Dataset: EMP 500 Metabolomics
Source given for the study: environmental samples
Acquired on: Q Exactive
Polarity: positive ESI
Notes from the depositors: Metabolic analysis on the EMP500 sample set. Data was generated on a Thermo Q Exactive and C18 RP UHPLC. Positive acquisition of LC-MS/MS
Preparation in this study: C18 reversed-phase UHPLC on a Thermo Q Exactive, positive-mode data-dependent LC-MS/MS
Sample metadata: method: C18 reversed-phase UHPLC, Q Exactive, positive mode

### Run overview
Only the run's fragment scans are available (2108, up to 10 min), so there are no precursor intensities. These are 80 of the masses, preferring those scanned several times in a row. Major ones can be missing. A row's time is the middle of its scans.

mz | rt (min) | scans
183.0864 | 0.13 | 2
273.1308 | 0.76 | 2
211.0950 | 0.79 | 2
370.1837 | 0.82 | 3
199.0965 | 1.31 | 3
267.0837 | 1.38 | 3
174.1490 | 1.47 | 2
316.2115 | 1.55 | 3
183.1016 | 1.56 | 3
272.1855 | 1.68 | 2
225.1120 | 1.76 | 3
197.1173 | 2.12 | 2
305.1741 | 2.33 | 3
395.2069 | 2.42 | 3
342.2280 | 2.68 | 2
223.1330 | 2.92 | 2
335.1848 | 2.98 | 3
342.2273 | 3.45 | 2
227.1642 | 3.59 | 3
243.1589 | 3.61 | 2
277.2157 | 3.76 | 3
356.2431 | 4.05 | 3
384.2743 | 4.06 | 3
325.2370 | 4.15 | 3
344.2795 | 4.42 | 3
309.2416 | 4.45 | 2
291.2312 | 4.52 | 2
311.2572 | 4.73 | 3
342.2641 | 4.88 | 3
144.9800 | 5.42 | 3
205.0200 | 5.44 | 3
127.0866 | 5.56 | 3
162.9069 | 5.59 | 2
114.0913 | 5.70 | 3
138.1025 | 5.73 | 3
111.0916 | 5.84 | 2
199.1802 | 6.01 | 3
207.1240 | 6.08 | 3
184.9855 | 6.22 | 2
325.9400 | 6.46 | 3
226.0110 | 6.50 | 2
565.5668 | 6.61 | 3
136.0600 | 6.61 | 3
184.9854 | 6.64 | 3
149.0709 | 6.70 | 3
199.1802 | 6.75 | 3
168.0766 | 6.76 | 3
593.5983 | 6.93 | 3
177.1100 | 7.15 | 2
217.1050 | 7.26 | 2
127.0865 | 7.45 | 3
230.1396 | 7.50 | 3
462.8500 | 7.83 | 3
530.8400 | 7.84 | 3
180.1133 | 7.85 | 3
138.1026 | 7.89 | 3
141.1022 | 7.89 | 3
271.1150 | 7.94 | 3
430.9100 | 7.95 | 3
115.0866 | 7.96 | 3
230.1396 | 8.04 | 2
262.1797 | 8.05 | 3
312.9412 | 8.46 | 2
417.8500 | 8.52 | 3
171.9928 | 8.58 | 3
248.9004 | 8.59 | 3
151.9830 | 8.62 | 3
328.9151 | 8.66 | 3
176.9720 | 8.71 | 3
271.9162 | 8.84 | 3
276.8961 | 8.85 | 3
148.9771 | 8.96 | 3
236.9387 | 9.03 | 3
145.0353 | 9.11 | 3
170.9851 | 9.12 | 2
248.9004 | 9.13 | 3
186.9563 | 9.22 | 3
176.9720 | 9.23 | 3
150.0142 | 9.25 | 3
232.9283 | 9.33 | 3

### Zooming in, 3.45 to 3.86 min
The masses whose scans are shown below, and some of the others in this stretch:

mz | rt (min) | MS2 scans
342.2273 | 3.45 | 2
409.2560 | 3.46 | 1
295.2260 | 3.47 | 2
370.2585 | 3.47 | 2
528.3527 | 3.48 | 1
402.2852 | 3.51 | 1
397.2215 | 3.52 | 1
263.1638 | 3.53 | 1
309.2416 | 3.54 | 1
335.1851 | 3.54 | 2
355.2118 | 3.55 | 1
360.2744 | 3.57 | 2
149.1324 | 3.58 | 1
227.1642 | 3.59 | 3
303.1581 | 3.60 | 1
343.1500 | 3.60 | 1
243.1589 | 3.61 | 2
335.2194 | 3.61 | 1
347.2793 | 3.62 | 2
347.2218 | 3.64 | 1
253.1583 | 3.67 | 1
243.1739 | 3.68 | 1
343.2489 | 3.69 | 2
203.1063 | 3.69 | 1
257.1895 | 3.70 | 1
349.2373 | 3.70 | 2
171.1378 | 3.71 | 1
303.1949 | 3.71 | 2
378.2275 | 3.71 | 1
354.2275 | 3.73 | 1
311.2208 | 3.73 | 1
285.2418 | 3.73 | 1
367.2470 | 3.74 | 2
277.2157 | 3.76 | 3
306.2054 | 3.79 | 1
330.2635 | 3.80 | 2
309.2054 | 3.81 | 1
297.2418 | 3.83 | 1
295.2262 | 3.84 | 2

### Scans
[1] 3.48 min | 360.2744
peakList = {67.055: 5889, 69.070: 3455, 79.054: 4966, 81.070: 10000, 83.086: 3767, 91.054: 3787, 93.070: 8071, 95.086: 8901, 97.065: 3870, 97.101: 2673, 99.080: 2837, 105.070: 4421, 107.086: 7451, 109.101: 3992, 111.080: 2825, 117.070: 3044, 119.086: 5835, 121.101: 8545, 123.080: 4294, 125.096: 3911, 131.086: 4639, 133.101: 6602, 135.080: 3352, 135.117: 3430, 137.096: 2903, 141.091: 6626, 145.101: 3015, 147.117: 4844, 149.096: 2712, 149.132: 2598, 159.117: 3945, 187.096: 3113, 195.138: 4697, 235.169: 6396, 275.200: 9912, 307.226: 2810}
C19H38NO5+; most likely C19H34O5 as [M+NH4]+. No structure assigned. Confidence 0.96.
Fragment ions:
67.055 C5H7+
69.070 C5H9+
79.054 C6H7+
81.070 C6H9+
83.086 C6H11+
91.054 C7H7+
93.070 C7H9+
95.086 C7H11+
97.065 C6H9O+
97.101 C7H13+
99.080 C6H11O+
105.070 C8H9+
107.086 C8H11+
109.101 C8H13+
111.080 C7H11O+
117.070 C9H9+
119.086 C9H11+
121.101 C9H13+
123.080 C8H11O+
125.096 C8H13O+
131.086 C10H11+
133.101 C10H13+
135.080 C9H11O+
135.117 C10H15+
137.096 C9H13O+
141.091 C8H13O2+
145.101 C11H13+
147.117 C11H15+
149.096 C10H13O+
149.132 C11H17+
159.117 C12H15+
187.096 C9H15O4+ loss of C10H23NO
195.138 C12H19O2+
275.200 C18H27O2+
307.226 C19H31O3+ loss of 2 H2O + NH3

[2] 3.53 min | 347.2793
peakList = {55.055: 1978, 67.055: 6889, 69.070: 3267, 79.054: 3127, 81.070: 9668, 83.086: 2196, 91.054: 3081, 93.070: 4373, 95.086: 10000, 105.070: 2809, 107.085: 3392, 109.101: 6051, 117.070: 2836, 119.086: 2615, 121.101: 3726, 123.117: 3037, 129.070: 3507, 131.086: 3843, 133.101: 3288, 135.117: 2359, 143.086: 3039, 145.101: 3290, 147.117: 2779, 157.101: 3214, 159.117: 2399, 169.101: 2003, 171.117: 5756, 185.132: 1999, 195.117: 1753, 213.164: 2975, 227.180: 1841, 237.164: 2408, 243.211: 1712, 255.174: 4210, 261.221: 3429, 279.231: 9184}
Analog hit: Cholic Acid, Methyl Ester | COC(=O)CCC(C)C1CCC2C3C(O)CC4CC(O)CCC4(C)C3CC(O)C12C | [M+H]+ | delta -76.0313 | -C6H4. That gives C19H38O5 ([M+H]+). The scaffold is a hypothesis.
Fragment ions:
55.055 C4H7+
67.055 C5H7+
69.070 C5H9+
79.054 C6H7+
81.070 C6H9+
83.086 C6H11+
91.054 C7H7+
93.070 C7H9+
95.086 C7H11+
105.070 C8H9+
107.085 C8H11+
109.101 C8H13+
117.070 C9H9+
119.086 C9H11+
121.101 C9H13+
123.117 C9H15+
129.070 C10H9+
131.086 C10H11+
133.101 C10H13+
135.117 C10H15+
143.086 C11H11+
145.101 C11H13+
147.117 C11H15+
157.101 C12H13+
159.117 C12H15+
171.117 C13H15+
185.132 C14H17+

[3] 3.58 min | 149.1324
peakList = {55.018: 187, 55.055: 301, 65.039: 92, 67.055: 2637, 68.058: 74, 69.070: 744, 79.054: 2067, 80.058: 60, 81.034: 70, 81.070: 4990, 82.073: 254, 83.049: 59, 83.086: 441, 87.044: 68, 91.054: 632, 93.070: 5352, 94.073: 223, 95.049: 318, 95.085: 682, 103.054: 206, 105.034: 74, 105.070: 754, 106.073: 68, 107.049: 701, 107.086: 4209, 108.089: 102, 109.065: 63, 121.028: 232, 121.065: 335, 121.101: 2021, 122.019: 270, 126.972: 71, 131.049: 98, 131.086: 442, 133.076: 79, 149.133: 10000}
The ion is C11H17+. Confidence 1.00.
Fragment ions:
55.055 C4H7+ loss of C7H10
67.055 C5H7+ loss of C6H10
69.070 C5H9+ loss of C6H8
79.054 C6H7+ loss of C5H10
81.070 C6H9+ loss of C5H8
83.086 C6H11+ loss of C5H6
91.054 C7H7+ loss of C4H10
93.070 C7H9+ loss of C4H8
95.085 C7H11+ loss of C4H6
105.070 C8H9+ loss of C3H8
107.086 C8H11+ loss of C3H6
121.101 C9H13+ loss of C2H4
149.133 precursor

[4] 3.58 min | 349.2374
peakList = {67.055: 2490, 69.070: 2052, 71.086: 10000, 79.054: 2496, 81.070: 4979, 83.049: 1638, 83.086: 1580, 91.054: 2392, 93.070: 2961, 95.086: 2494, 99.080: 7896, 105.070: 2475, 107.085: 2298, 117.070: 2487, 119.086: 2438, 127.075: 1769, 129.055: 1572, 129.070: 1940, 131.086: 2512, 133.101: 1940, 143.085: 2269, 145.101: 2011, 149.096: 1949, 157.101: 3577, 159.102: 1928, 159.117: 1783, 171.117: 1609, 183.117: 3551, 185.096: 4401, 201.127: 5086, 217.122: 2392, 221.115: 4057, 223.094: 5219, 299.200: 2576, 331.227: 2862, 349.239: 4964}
The ion is C21H33O4+. Confidence 1.00.
Fragment ions:
67.055 C5H7+
69.070 C5H9+
71.086 C5H11+
79.054 C6H7+
81.070 C6H9+
83.049 C5H7O+
83.086 C6H11+
91.054 C7H7+
93.070 C7H9+
95.086 C7H11+
99.080 C6H11O+
105.070 C8H9+
107.085 C8H11+
117.070 C9H9+
119.086 C9H11+
127.075 C7H11O2+
129.055 C6H9O3+
129.070 C10H9+
131.086 C10H11+
133.101 C10H13+
143.085 C11H11+
145.101 C11H13+
149.096 C10H13O+
157.101 C12H13+ loss of C9H20O4
159.102 C8H15O3+ loss of C13H18O
159.117 C12H15+ loss of C9H18O4
171.117 C13H15+ loss of C8H18O4
183.117 C14H15+
185.096 C13H13O+
201.127 C14H17O+ loss of C7H16O3
217.122 C14H17O2+ loss of C7H16O2
299.200 C20H27O2+
331.227 C21H31O3+ loss of H2O
349.239 precursor
Chance of each structure:
0.09 CCCCCC(=O)C=CC1C(O)CC(O)C1CC=CCCCC(=O)OC as [M+H-H2O]+
0.03 CCCCCC(=O)CCC1C=CC(=O)C1CC=CCCCC(=O)OC as [M+H]+ (in silico)
0.88 none of these

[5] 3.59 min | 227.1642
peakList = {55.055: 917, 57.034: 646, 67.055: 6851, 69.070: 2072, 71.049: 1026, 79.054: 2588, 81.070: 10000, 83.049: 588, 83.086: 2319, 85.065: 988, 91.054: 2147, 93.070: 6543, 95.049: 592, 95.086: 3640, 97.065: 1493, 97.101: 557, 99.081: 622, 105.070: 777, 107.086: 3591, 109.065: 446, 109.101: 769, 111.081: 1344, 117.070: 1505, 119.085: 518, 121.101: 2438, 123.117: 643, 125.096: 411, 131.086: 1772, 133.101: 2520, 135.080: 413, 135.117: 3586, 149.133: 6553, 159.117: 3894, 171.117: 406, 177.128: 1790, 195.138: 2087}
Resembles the [M+H-H2O]+ spectrum of Dodecanedioic acid (O=C(O)CCCCCCCCCCC(=O)O, m/z 213.1485); the precursor differs by +CH2. Ion formula C13H23O3+. The link is tentative.
Fragment ions:
55.055 C4H7+ loss of C9H16O3
57.034 C3H5O+ loss of C10H18O2
67.055 C5H7+ loss of C8H16O3
69.070 C5H9+ loss of C8H14O3
71.049 C4H7O+ loss of C9H16O2
79.054 C6H7+ loss of C7H16O3
81.070 C6H9+ loss of C7H14O3
83.049 C5H7O+ loss of C8H16O2
83.086 C6H11+ loss of C7H12O3
85.065 C5H9O+ loss of C8H14O2
91.054 C7H7+
93.070 C7H9+ loss of C6H14O3
95.086 C7H11+ loss of C6H12O3
97.065 C6H9O+ loss of C7H14O2
97.101 C7H13+ loss of C6H10O3
99.081 C6H11O+ loss of C7H12O2
105.070 C8H9+
107.086 C8H11+ loss of C5H12O3
109.101 C8H13+ loss of C5H10O3
111.081 C7H11O+ loss of C6H12O2
117.070 C9H9+
119.085 C9H11+
121.101 C9H13+ loss of C4H10O3
123.117 C9H15+ loss of C4H8O3
125.096 C8H13O+ loss of C5H10O2
131.086 C10H11+
133.101 C10H13+
135.117 C10H15+ loss of C3H8O3
149.133 C11H17+ loss of C2H6O3
159.117 C12H15+

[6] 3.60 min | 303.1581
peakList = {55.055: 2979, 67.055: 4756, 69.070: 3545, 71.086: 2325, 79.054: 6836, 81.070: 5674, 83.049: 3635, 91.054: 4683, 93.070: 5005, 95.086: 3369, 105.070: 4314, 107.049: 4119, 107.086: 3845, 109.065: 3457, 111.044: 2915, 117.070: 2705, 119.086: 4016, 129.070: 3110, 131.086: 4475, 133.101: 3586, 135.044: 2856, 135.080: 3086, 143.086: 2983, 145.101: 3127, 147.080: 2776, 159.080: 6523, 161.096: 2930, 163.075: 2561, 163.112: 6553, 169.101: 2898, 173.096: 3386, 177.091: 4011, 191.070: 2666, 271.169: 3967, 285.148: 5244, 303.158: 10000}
The ion is C18H23O4+. Confidence 0.95.
Fragment ions:
55.055 C4H7+
67.055 C5H7+
69.070 C5H9+
71.086 C5H11+
79.054 C6H7+
81.070 C6H9+
83.049 C5H7O+
91.054 C7H7+
93.070 C7H9+
95.086 C7H11+
105.070 C8H9+ loss of C10H14O4
107.049 C7H7O+ loss of C11H16O3
107.086 C8H11+ loss of C10H12O4
109.065 C7H9O+ loss of C11H14O3
111.044 C6H7O2+ loss of C12H16O2
117.070 C9H9+ loss of C9H14O4
119.086 C9H11+ loss of C9H12O4
129.070 C10H9+ loss of C8H14O4
131.086 C10H11+ loss of C8H12O4
133.101 C10H13+ loss of C8H10O4
135.044 C8H7O2+ loss of C10H16O2
135.080 C9H11O+ loss of C9H12O3
143.086 C11H11+ loss of C7H12O4
145.101 C11H13+ loss of C7H10O4
147.080 C10H11O+ loss of C8H12O3
159.080 C11H11O+ loss of C7H12O3
161.096 C11H13O+ loss of C7H10O3
163.075 C10H11O2+ loss of C8H12O2
163.112 C11H15O+ loss of C7H8O3
169.101 C13H13+ loss of C5H10O4
173.096 C12H13O+ loss of C6H10O3
177.091 C11H13O2+ loss of C7H10O2
191.070 C11H11O3+ loss of C7H12O
285.148 C18H21O3+ loss of H2O
303.158 precursor

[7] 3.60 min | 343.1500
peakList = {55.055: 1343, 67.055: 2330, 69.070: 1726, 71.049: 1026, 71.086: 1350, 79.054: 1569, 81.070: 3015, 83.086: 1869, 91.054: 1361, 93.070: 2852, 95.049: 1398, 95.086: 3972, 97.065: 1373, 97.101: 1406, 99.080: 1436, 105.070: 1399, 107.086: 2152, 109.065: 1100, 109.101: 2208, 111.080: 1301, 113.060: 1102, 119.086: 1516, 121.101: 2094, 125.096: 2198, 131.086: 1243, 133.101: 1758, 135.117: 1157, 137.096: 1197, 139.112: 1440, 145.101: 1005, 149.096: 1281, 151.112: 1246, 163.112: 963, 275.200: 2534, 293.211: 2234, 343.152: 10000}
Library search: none. Formula candidates: C15H23N2O7+, score 0.19. Small ions: 145.101 C11H13+, 135.117 C10H15+, 133.101 C10H13+, 131.086 C10H11+, 121.101 C9H13+, 119.086 C9H11+, 109.101 C8H13+, 107.086 C8H11+, 105.070 C8H9+, 97.101 C7H13+, 95.086 C7H11+, 93.070 C7H9+, 91.054 C7H7+, 83.086 C6H11+, 81.070 C6H9+, 79.054 C6H7+, 71.086 C5H11+, 71.049 C4H7O+, 69.070 C5H9+, 67.055 C5H7+, 55.055 C4H7+.

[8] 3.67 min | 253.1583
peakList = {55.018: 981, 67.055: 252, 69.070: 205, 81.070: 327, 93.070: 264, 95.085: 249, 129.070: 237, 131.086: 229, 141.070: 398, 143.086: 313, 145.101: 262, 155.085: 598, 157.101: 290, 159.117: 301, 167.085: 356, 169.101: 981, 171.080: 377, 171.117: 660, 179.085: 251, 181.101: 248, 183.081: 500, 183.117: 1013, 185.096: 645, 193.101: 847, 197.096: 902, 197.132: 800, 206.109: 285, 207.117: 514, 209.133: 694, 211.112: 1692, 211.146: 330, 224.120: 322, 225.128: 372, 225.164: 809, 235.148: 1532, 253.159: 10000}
The ion is C18H21O+. Confidence 1.00.
Fragment ions:
55.018 C3H3O+ loss of C15H18
67.055 C5H7+ loss of C13H14O
69.070 C5H9+ loss of C13H12O
81.070 C6H9+ loss of C12H12O
93.070 C7H9+ loss of C11H12O
95.085 C7H11+ loss of C11H10O
129.070 C10H9+ loss of C8H12O
131.086 C10H11+ loss of C8H10O
141.070 C11H9+ loss of C7H12O
143.086 C11H11+ loss of C7H10O
145.101 C11H13+ loss of C7H8O
155.085 C12H11+ loss of C6H10O
157.101 C12H13+ loss of C6H8O
159.117 C12H15+ loss of C6H6O
167.085 C13H11+ loss of C5H10O
169.101 C13H13+ loss of C5H8O
171.080 C12H11O+ loss of C6H10
171.117 C13H15+ loss of C5H6O
179.085 C14H11+ loss of C4H10O
181.101 C14H13+ loss of C4H8O
183.081 C13H11O+ loss of C5H10
183.117 C14H15+ loss of C4H6O
185.096 C13H13O+ loss of C5H8
193.101 C15H13+ loss of C3H8O
197.096 C14H13O+ loss of C4H8
197.132 C15H17+ loss of C3H4O
206.109 C16H14+•
207.117 C16H15+ loss of C2H6O
209.133 C16H17+ loss of C2H4O
211.112 C15H15O+ loss of C3H6
224.120 C16H16O+•
225.128 C16H17O+ loss of C2H4
225.164 C17H21+ loss of CO
235.148 C18H19+ loss of H2O
253.159 precursor

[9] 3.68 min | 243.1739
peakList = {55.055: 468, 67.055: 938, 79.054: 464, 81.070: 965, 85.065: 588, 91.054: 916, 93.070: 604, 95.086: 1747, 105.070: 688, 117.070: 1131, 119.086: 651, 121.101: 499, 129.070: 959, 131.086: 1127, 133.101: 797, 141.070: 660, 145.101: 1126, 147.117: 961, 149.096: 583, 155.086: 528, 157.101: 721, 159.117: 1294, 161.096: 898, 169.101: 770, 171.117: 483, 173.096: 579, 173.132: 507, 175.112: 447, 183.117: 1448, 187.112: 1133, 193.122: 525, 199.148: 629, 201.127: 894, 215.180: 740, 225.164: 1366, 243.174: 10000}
The ion is C17H23O+. Confidence 0.99.
Fragment ions:
55.055 C4H7+ loss of C13H16O
67.055 C5H7+ loss of C12H16O
79.054 C6H7+ loss of C11H16O
81.070 C6H9+ loss of C11H14O
85.065 C5H9O+ loss of C12H14
91.054 C7H7+ loss of C10H16O
93.070 C7H9+ loss of C10H14O
95.086 C7H11+ loss of C10H12O
105.070 C8H9+ loss of C9H14O
117.070 C9H9+ loss of C8H14O
119.086 C9H11+ loss of C8H12O
121.101 C9H13+ loss of C8H10O
129.070 C10H9+ loss of C7H14O
131.086 C10H11+ loss of C7H12O
133.101 C10H13+ loss of C7H10O
141.070 C11H9+ loss of C6H14O
145.101 C11H13+ loss of C6H10O
147.117 C11H15+ loss of C6H8O
149.096 C10H13O+ loss of C7H10
155.086 C12H11+ loss of C5H12O
157.101 C12H13+ loss of C5H10O
159.117 C12H15+ loss of C5H8O
161.096 C11H13O+ loss of C6H10
169.101 C13H13+ loss of C4H10O
171.117 C13H15+ loss of C4H8O
173.096 C12H13O+ loss of C5H10
173.132 C13H17+ loss of C4H6O
175.112 C12H15O+ loss of C5H8
183.117 C14H15+ loss of C3H8O
187.112 C13H15O+ loss of C4H8
199.148 C15H19+ loss of C2H4O
201.127 C14H17O+ loss of C3H6
215.180 C16H23+ loss of CO
225.164 C17H21+ loss of H2O
243.174 precursor

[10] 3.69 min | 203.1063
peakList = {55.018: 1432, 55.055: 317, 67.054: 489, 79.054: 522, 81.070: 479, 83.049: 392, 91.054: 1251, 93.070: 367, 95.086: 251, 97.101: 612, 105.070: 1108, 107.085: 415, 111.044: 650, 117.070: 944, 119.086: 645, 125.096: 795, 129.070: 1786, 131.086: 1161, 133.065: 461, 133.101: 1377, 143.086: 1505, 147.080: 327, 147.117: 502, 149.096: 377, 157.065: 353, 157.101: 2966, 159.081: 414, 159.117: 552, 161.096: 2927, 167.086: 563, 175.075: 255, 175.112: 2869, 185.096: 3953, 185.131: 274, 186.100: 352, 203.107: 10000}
The ion is C13H15O2+. Confidence 1.00.
Fragment ions:
55.018 C3H3O+ loss of C10H12O
55.055 C4H7+ loss of C9H8O2
67.054 C5H7+ loss of C8H8O2
79.054 C6H7+ loss of C7H8O2
81.070 C6H9+ loss of C7H6O2
83.049 C5H7O+ loss of C8H8O
91.054 C7H7+ loss of C6H8O2
93.070 C7H9+ loss of C6H6O2
95.086 C7H11+ loss of C6H4O2
105.070 C8H9+ loss of C5H6O2
107.085 C8H11+ loss of C5H4O2
111.044 C6H7O2+ loss of C7H8
117.070 C9H9+ loss of C4H6O2
119.086 C9H11+ loss of C4H4O2
129.070 C10H9+ loss of C3H6O2
131.086 C10H11+ loss of C3H4O2
133.065 C9H9O+ loss of C4H6O
133.101 C10H13+ loss of C3H2O2
143.086 C11H11+ loss of C2H4O2
147.080 C10H11O+ loss of C3H4O
147.117 C11H15+ loss of C2O2
149.096 C10H13O+ loss of C3H2O
157.065 C11H9O+ loss of C2H6O
157.101 C12H13+ loss of CH2O2
159.081 C11H11O+ loss of C2H4O
159.117 C12H15+ loss of CO2
161.096 C11H13O+ loss of C2H2O
167.086 C13H11+ loss of 2 H2O
175.075 C11H11O2+ loss of C2H4
175.112 C12H15O+ loss of CO
185.096 C13H13O+ loss of H2O
203.107 precursor

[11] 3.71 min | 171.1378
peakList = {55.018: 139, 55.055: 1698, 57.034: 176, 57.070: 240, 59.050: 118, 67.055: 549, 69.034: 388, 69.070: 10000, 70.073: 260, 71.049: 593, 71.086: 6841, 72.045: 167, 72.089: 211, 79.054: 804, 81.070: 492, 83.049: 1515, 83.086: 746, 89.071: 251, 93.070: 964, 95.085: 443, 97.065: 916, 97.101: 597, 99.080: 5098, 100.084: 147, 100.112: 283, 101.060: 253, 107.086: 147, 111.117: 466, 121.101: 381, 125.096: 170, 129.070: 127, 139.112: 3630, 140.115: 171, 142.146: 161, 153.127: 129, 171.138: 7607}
The ion is C10H19O2+. Confidence 1.00.
Fragment ions:
55.055 C4H7+ loss of C6H12O2
67.055 C5H7+ loss of C5H12O2
69.070 C5H9+ loss of C5H10O2
71.049 C4H7O+ loss of C6H12O
71.086 C5H11+ loss of C5H8O2
79.054 C6H7+
81.070 C6H9+ loss of C4H10O2
83.049 C5H7O+ loss of C5H12O
83.086 C6H11+ loss of C4H8O2
93.070 C7H9+
95.085 C7H11+ loss of C3H8O2
97.065 C6H9O+ loss of C4H10O
97.101 C7H13+ loss of C3H6O2
99.080 C6H11O+ loss of C4H8O
111.117 C8H15+ loss of C2H4O2
139.112 C9H15O+ loss of CH4O
171.138 precursor

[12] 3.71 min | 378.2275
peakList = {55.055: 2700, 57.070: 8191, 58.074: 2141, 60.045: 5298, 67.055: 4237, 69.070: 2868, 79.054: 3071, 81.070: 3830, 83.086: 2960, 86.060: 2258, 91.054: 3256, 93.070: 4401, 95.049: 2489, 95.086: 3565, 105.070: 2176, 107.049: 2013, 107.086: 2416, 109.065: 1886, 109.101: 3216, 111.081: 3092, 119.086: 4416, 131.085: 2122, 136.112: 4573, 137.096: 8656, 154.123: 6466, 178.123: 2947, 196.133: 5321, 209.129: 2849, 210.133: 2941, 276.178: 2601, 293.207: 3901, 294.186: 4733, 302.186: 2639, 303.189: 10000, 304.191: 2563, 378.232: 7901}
The ion is C21H32NO5+. A better scan would help confirm this. Confidence 0.90.
Fragment ions:
55.055 C4H7+
57.070 C4H9+
67.055 C5H7+
69.070 C5H9+
79.054 C6H7+
81.070 C6H9+
83.086 C6H11+
91.054 C7H7+
93.070 C7H9+
95.049 C6H7O+
95.086 C7H11+
105.070 C8H9+
107.049 C7H7O+
107.086 C8H11+
109.065 C7H9O+
109.101 C8H13+
111.081 C7H11O+
119.086 C9H11+
131.085 C10H11+
137.096 C9H13O+
154.123 C9H16NO+
178.123 C11H16NO+
196.133 C11H18NO2+ loss of C10H14O3
210.133 C8H20NO5+ loss of C13H12
294.186 C20H24NO+
378.232 precursor

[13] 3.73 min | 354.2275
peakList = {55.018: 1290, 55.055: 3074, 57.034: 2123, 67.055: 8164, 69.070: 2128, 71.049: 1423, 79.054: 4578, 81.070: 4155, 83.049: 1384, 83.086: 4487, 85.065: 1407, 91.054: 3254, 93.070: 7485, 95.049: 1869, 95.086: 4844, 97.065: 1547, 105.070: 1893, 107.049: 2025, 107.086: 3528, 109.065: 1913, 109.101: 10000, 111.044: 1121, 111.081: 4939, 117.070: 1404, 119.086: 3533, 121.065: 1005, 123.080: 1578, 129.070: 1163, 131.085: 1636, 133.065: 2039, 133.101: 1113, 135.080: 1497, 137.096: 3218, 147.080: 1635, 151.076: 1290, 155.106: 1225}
The ion is C19H32NO5+. Confidence 0.90.
Fragment ions:
55.018 C3H3O+
55.055 C4H7+
57.034 C3H5O+
67.055 C5H7+
69.070 C5H9+
71.049 C4H7O+
79.054 C6H7+
81.070 C6H9+
83.049 C5H7O+
83.086 C6H11+
85.065 C5H9O+
91.054 C7H7+
93.070 C7H9+
95.049 C6H7O+
95.086 C7H11+
97.065 C6H9O+
105.070 C8H9+
107.049 C7H7O+
107.086 C8H11+
109.065 C7H9O+
109.101 C8H13+
111.044 C6H7O2+
111.081 C7H11O+
117.070 C9H9+
119.086 C9H11+
121.065 C8H9O+
123.080 C8H11O+
129.070 C10H9+
131.085 C10H11+
133.065 C9H9O+
133.101 C10H13+
135.080 C9H11O+
137.096 C9H13O+
147.080 C10H11O+
151.076 C9H11O2+
155.106 C9H15O2+ loss of C10H17NO3

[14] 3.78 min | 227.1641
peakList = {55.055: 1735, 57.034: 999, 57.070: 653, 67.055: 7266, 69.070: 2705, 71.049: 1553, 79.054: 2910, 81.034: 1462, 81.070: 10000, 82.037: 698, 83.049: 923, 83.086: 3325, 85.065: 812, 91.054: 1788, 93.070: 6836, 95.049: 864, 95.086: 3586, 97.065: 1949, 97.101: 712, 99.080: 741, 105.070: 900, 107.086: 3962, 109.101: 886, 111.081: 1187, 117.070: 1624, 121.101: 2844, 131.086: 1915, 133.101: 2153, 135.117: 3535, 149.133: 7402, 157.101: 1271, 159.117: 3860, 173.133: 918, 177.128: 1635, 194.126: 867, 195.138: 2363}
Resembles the [M+H-H2O]+ spectrum of Dodecanedioic acid (O=C(O)CCCCCCCCCCC(=O)O, m/z 213.1485); the precursor differs by +CH2. That gives C13H23O3+. The link is tentative.
Fragment ions:
55.055 C4H7+ loss of C9H16O3
57.034 C3H5O+ loss of C10H18O2
57.070 C4H9+ loss of C9H14O3
67.055 C5H7+ loss of C8H16O3
69.070 C5H9+ loss of C8H14O3
71.049 C4H7O+ loss of C9H16O2
79.054 C6H7+ loss of C7H16O3
81.070 C6H9+ loss of C7H14O3
83.049 C5H7O+ loss of C8H16O2
83.086 C6H11+ loss of C7H12O3
85.065 C5H9O+ loss of C8H14O2
91.054 C7H7+
93.070 C7H9+ loss of C6H14O3
95.086 C7H11+ loss of C6H12O3
97.065 C6H9O+ loss of C7H14O2
97.101 C7H13+ loss of C6H10O3
99.080 C6H11O+ loss of C7H12O2
105.070 C8H9+
107.086 C8H11+ loss of C5H12O3
109.101 C8H13+ loss of C5H10O3
111.081 C7H11O+ loss of C6H12O2
117.070 C9H9+
121.101 C9H13+ loss of C4H10O3
131.086 C10H11+
133.101 C10H13+
135.117 C10H15+ loss of C3H8O3
149.133 C11H17+ loss of C2H6O3
159.117 C12H15+
173.133 C13H17+ loss of 3 H2O

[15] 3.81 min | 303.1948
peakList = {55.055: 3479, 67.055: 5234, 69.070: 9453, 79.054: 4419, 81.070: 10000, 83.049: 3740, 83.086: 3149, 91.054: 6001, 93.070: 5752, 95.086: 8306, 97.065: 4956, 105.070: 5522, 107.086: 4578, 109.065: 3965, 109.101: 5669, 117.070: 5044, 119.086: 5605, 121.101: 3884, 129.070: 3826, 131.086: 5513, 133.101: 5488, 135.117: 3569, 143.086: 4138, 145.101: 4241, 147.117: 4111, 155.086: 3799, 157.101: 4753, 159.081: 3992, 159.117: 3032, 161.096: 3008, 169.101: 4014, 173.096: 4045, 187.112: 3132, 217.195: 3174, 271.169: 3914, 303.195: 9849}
The ion is C19H27O3+. Confidence 1.00.
Fragment ions:
55.055 C4H7+
67.055 C5H7+
69.070 C5H9+
79.054 C6H7+
81.070 C6H9+
83.049 C5H7O+
83.086 C6H11+
91.054 C7H7+
93.070 C7H9+
95.086 C7H11+
97.065 C6H9O+
105.070 C8H9+ loss of C11H18O3
107.086 C8H11+ loss of C11H16O3
109.065 C7H9O+ loss of C12H18O2
109.101 C8H13+ loss of C11H14O3
117.070 C9H9+ loss of C10H18O3
119.086 C9H11+ loss of C10H16O3
121.101 C9H13+ loss of C10H14O3
129.070 C10H9+ loss of C9H18O3
131.086 C10H11+ loss of C9H16O3
133.101 C10H13+ loss of C9H14O3
135.117 C10H15+ loss of C9H12O3
143.086 C11H11+ loss of C8H16O3
145.101 C11H13+ loss of C8H14O3
147.117 C11H15+ loss of C8H12O3
155.086 C12H11+ loss of C7H16O3
157.101 C12H13+ loss of C7H14O3
159.081 C11H11O+ loss of C8H16O2
159.117 C12H15+ loss of C7H12O3
161.096 C11H13O+ loss of C8H14O2
169.101 C13H13+ loss of C6H14O3
173.096 C12H13O+ loss of C7H14O2
187.112 C13H15O+ loss of C6H12O2
217.195 C16H25+ loss of C3H2O3
271.169 C18H23O2+ loss of CH4O
303.195 precursor

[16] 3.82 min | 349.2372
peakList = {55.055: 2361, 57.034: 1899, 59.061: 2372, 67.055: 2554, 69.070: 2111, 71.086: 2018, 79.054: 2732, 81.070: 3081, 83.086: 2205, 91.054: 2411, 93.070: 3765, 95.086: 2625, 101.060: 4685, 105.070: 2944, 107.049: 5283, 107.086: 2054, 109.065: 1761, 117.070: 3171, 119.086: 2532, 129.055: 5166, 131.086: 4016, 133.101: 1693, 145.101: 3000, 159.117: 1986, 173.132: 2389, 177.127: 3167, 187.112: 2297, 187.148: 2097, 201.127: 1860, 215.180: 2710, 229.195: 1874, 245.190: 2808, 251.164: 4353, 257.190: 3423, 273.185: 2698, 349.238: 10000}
The ion is C21H33O4+. Confidence 1.00.
Fragment ions:
55.055 C4H7+
57.034 C3H5O+
67.055 C5H7+
69.070 C5H9+
71.086 C5H11+
79.054 C6H7+
81.070 C6H9+
83.086 C6H11+
91.054 C7H7+
93.070 C7H9+
95.086 C7H11+
101.060 C5H9O2+
105.070 C8H9+
107.049 C7H7O+
107.086 C8H11+
109.065 C7H9O+
117.070 C9H9+
119.086 C9H11+
129.055 C6H9O3+
131.086 C10H11+
133.101 C10H13+
145.101 C11H13+
159.117 C12H15+ loss of C9H18O4
173.132 C13H17+ loss of C8H16O4
177.127 C12H17O+ loss of C9H16O3
187.112 C13H15O+ loss of C8H18O3
187.148 C14H19+ loss of C7H14O4
201.127 C14H17O+ loss of C7H16O3
215.180 C16H23+ loss of C5H10O4
229.195 C17H25+ loss of C4H8O4
245.190 C17H25O+ loss of C4H8O3
251.164 C15H23O3+ loss of C6H10O
257.190 C18H25O+ loss of C3H8O3
273.185 C18H25O2+ loss of C3H8O2
349.238 precursor

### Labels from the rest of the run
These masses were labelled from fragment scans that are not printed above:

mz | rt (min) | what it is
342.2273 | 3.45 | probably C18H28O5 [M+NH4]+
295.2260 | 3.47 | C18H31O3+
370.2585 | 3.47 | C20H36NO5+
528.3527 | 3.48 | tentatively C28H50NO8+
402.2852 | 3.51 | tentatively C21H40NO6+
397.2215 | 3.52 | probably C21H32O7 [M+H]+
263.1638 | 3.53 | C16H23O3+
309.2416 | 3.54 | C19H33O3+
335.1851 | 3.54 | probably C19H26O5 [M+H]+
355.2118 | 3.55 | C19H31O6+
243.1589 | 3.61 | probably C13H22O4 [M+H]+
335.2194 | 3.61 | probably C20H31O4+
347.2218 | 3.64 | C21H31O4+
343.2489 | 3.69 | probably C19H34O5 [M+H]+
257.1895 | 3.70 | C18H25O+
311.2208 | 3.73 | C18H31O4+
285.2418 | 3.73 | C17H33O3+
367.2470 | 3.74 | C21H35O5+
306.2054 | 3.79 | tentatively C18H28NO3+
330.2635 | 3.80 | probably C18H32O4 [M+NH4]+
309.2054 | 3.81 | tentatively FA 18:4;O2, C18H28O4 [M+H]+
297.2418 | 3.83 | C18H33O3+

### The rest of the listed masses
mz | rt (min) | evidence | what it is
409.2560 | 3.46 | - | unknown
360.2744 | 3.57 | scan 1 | probably C19H34O5 [M+NH4]+
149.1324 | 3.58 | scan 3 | C11H17+
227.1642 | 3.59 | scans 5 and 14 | C13H23O3+
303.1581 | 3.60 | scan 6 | C18H23O4+
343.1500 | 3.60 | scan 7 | unknown
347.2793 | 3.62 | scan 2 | probably C19H38O5 [M+H]+
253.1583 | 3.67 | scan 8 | C18H21O+
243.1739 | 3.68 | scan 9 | C17H23O+
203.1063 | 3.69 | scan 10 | C13H15O2+
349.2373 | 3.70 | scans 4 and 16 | C21H33O4+
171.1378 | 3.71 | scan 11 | C10H19O2+
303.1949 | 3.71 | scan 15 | C19H27O3+
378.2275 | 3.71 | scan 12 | probably C21H32NO5+
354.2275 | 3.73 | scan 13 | C19H32NO5+
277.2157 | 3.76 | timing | probably [M+H-2H2O]+ of the molecule that gives 330.2635 (C18H32O4)
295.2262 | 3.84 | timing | probably [M+H-H2O]+ of the molecule that gives 330.2635 (C18H32O4)

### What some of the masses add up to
- At 3.80 min, 3 masses probably come from one molecule, C18H32O4: 330.2635 [M+NH4]+, 295.2262 [M+H-H2O]+ and 277.2157 [M+H-2H2O]+.